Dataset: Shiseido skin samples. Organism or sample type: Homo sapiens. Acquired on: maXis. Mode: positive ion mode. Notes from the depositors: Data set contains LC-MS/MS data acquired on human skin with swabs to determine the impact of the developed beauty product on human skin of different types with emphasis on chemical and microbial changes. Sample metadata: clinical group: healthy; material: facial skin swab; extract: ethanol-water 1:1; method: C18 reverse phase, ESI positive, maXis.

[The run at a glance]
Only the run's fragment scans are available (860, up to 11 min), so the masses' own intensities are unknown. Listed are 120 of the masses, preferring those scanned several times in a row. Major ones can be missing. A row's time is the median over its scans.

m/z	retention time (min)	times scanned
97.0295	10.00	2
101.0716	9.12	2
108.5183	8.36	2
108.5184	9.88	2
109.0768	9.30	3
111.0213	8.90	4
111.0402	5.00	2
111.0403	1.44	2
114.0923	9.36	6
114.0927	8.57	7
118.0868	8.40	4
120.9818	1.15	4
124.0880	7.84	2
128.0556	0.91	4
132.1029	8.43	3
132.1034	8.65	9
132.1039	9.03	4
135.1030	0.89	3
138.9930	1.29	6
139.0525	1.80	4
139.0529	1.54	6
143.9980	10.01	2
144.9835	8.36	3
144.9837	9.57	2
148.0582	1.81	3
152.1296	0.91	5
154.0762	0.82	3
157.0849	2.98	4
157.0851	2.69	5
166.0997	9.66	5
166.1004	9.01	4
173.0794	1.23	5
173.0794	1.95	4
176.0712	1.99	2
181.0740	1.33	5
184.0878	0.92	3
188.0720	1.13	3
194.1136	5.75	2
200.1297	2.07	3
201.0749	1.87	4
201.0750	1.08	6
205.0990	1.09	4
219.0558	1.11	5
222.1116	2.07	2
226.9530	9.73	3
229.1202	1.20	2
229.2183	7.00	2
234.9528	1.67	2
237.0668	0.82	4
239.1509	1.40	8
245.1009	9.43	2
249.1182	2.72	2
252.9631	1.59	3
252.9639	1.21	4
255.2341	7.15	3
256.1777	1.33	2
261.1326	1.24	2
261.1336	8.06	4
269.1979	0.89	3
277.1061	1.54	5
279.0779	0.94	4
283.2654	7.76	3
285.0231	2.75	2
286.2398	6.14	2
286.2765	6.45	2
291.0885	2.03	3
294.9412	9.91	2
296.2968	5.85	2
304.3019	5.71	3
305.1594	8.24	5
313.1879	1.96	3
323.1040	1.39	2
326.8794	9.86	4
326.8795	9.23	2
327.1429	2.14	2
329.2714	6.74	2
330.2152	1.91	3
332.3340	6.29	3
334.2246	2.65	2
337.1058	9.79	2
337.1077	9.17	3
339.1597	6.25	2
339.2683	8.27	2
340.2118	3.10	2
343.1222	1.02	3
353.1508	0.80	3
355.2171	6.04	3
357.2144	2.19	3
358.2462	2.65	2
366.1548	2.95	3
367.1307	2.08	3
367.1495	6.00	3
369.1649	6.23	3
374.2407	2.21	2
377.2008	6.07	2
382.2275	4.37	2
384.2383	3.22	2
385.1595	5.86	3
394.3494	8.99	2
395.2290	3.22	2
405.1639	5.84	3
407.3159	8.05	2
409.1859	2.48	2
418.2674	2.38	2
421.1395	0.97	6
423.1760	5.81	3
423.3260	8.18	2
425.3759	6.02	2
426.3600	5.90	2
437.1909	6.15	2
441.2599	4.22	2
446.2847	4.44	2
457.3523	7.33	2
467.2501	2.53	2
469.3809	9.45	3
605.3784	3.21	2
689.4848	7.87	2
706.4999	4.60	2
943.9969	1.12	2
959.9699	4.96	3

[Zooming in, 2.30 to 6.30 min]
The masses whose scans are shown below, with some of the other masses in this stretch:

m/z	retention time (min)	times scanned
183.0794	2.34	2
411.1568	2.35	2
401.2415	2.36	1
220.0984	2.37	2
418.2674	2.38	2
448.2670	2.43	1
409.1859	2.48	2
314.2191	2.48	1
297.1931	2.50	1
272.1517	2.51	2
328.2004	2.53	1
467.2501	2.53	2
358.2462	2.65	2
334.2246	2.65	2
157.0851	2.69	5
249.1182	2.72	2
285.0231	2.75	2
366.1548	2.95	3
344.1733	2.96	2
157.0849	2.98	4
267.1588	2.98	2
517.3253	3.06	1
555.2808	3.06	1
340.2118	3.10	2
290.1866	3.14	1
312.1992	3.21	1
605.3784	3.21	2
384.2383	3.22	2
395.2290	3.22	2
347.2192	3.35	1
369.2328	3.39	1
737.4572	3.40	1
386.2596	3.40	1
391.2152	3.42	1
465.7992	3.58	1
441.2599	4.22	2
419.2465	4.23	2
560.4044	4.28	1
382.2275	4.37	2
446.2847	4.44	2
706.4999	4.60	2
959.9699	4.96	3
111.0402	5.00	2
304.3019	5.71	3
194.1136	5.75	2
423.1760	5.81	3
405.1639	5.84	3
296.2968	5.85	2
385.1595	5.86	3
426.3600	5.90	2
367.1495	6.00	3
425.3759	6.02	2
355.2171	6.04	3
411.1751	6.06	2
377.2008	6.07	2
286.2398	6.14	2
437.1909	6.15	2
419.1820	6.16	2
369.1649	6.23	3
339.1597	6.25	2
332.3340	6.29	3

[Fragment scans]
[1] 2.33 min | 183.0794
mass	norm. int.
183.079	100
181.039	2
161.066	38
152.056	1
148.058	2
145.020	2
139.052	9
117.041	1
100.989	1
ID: Likely inorganic or metal-containing ion. This scan alone may not settle the call.

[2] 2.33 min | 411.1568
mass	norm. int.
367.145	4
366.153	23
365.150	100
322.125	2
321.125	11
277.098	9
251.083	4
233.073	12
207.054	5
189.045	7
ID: Precursor loses CH2O2 to 365.150. Tentative formulas, best first: C22H23N2O6+ 0.73; C19H27N2O6S+ 0.17. The first would be C22H22N2O6 as [M+H]+. Assuming C22H23N2O6+: peaks explained: 365.150 C21H21N2O4+, 321.125 C19H17N2O3+, 277.098 C17H13N2O2+, 233.073 C15H9N2O+, 207.054 C13H7N2O+. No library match.

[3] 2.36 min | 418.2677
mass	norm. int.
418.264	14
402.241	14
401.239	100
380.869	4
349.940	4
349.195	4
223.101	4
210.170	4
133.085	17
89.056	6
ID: Ion formula probably C17H40NO10+. Another ion of the same compound would help confirm this.
Peaks:
133.085 C6H13O3+
401.239 C17H37O10+ (NH3 lost)
418.264 precursor

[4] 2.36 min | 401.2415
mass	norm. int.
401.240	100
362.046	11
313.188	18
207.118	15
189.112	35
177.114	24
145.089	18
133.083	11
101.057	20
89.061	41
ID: Composition C17H37O10+; not identified further. This scan alone may not settle the call.

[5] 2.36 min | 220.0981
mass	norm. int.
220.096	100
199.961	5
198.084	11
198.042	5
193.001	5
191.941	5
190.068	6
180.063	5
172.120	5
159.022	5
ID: Ion formula probably C12H14NO3+. This scan alone may not settle the call.

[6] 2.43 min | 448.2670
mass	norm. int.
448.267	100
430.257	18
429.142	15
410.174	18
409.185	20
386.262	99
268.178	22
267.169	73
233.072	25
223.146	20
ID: Precursor loses H2O to 430.257. Tentative formulas, best first: C20H38N3O8+ 0.17. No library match.

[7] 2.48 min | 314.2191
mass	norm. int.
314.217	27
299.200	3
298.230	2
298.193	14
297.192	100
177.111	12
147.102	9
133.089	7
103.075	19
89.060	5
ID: Precursor loses NH3 to 297.192. Tentative formulas, best first: C17H29N3NaO+ 0.10. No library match.

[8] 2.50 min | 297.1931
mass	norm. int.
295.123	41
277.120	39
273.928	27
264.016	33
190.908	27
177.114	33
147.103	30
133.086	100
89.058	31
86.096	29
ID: By mass alone: 89.058 C4H9O2+, 86.096 C5H12N+. Formula: undetermined. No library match.

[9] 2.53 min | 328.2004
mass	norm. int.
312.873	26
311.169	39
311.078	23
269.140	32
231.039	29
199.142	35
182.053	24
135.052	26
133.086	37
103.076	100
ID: Formula: undetermined. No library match.

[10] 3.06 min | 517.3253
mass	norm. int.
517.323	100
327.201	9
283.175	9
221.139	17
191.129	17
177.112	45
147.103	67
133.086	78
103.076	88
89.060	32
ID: Tentatively COCCOCCOCCOCCOCCOCCOCCOCCOCCOCCOCCO (C23H48O12, [M+H]+).
Peaks:
89.060 C4H9O2+
103.076 C5H11O2+
133.086 C6H13O3+
147.103 C7H15O3+
177.112 C8H17O4+
191.129 C9H19O4+
221.139 C10H21O5+
283.175 C12H27O7+
327.201 C14H31O8+
517.323 precursor
Structure candidates for C23H48O12 [M+H]+, most likely first:
COCCOCCOCCOCCOCCOCCOCCOCCOCCOCCOCCO: 0.52
CC(O)COCCOCCOCCOCCOCCOCCOCCOCCOCCOCCO: 0.04
other: 0.44

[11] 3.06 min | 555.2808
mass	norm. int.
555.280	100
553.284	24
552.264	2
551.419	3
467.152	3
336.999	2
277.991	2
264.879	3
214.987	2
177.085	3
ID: Comes out with scan 10, and the two masses fit one molecule, C23H48O12, as [M+H]+ there and [M+K]+ here. The ion is then C23H48KO12+.

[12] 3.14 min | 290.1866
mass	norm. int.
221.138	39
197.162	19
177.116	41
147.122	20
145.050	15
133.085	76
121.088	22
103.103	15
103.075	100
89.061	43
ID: By mass alone: 89.061 C4H9O2+. Tentative formulas, best first: C14H29NO3P+ 0.15. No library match.

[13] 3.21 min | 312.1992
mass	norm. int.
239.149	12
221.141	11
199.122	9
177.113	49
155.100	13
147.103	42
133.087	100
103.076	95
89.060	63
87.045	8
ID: By mass alone: 89.060 C4H9O2+, 87.045 C4H7O2+. Formula: undetermined. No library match.

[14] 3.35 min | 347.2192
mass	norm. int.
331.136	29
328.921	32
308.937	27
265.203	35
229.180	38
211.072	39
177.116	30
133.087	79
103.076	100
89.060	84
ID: By mass alone: 89.060 C4H9O2+. Formula: undetermined. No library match.

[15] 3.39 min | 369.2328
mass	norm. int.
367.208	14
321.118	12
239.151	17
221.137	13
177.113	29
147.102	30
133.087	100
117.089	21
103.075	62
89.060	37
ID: By mass alone: 89.060 C4H9O2+. Formula: undetermined. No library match.

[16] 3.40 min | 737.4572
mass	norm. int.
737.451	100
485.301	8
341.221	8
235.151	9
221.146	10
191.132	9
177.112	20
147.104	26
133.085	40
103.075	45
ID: Likely COCCOCCOCCOCCOCCOCCOCCOCCOCCOCCOCCOCCOCCOCCOCCOCCO (C33H68O17, [M+H]+).
Peaks:
103.075 C5H11O2+ (*CCOCCOC)
133.085 C6H13O3+
177.112 C8H17O4+
341.221 C15H33O8+
485.301 C22H45O11+
737.451 precursor
Structure candidates for C33H68O17 [M+H]+, most likely first:
COCCOCCOCCOCCOCCOCCOCCOCCOCCOCCOCCOCCOCCOCCOCCOCCO: 0.71
other: 0.29

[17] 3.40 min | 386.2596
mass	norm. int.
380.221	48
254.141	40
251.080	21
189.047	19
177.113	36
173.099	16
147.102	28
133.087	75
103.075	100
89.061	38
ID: By mass alone: 89.061 C4H9O2+. Formula: undetermined. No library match.

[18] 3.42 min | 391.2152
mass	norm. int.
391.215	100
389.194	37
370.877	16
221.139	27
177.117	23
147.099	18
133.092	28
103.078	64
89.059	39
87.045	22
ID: By mass alone: 89.059 C4H9O2+, 87.045 C4H7O2+. Formula: undetermined. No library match.

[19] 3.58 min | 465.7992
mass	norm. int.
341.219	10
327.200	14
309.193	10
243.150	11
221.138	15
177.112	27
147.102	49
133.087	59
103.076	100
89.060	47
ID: By mass alone: 89.060 C4H9O2+. Formula: undetermined. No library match.

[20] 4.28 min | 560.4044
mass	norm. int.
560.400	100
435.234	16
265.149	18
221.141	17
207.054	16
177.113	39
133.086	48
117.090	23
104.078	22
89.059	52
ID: By mass alone: 89.059 C4H9O2+. Tentative formulas, best first: C30H59NO6P+ 0.12. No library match.

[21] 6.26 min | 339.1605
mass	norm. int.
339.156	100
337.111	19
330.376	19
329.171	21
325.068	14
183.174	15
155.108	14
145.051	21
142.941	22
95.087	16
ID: By mass alone: 95.087 C7H11+. Formula: undetermined. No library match.

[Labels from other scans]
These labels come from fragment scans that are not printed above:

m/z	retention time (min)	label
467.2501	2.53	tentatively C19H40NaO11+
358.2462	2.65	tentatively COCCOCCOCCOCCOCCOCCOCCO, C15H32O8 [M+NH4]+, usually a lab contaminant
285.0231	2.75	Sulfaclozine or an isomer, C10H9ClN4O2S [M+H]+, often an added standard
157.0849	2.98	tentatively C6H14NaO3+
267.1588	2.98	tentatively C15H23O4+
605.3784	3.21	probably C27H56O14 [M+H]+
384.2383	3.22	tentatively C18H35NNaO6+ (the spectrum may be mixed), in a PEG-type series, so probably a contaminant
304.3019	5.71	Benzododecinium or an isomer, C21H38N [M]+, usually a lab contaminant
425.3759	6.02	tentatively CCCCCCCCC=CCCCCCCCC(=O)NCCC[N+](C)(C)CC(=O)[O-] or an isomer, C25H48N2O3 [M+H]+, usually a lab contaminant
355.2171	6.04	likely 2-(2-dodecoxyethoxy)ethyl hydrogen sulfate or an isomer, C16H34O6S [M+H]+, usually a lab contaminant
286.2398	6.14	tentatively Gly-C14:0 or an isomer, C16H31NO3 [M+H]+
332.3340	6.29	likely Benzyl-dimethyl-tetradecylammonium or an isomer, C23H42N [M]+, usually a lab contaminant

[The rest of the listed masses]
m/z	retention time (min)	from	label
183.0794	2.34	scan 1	probably an inorganic or metal-containing ion
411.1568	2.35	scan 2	unassigned
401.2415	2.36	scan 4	probably C17H37O10+
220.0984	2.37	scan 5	tentatively C12H14NO3+
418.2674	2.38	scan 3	tentatively C17H40NO10+
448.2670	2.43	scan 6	unassigned
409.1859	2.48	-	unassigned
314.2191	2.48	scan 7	unassigned
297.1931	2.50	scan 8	unassigned
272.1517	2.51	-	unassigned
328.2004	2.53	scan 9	unassigned
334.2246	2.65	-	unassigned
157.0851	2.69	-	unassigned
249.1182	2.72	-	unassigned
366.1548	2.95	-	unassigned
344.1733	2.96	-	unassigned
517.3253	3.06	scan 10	tentatively COCCOCCOCCOCCOCCOCCOCCOCCOCCOCCOCCO, C23H48O12 [M+H]+, usually a lab contaminant
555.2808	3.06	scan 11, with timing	probably [M+K]+ of the molecule that gives 517.3253 (tentatively COCCOCCOCCOCCOCCOCCOCCOCCOCCOCCOCCO), usually a lab contaminant
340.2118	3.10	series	likely an ethoxylated polymer, in a series 44.026 Da apart in neutral mass
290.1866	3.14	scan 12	unassigned
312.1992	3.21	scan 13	unassigned
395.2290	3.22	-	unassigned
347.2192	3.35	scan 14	unassigned
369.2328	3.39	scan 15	unassigned
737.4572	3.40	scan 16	likely COCCOCCOCCOCCOCCOCCOCCOCCOCCOCCOCCOCCOCCOCCOCCOCCO, C33H68O17 [M+H]+, usually a lab contaminant
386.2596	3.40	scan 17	unassigned
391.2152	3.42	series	likely an ethoxylated polymer, in a series 44.026 Da apart in neutral mass
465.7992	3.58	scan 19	unassigned
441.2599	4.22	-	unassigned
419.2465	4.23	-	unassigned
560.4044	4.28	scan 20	unassigned
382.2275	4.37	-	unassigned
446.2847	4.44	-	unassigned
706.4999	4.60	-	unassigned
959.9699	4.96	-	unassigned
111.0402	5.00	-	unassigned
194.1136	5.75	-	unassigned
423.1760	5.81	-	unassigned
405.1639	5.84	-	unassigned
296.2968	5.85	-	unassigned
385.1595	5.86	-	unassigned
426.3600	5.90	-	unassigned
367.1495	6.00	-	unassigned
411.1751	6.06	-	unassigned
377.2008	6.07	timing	probably [M+Na]+ of the molecule that gives 355.2171 (likely 2-(2-dodecoxyethoxy)ethyl hydrogen sulfate or an isomer), usually a lab contaminant
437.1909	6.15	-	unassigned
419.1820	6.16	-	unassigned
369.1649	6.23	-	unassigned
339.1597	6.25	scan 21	unassigned

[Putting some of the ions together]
- At 3.06 min, 2 masses probably come from one molecule, tentatively COCCOCCOCCOCCOCCOCCOCCOCCOCCOCCOCCO (C23H48O12), usually a lab contaminant: 517.3253 [M+H]+ and 555.2808 [M+K]+.
- At 6.04 min, 2 masses probably come from one molecule, likely 2-(2-dodecoxyethoxy)ethyl hydrogen sulfate or an isomer (C16H34O6S), usually a lab contaminant: 355.2171 [M+H]+ and 377.2008 [M+Na]+.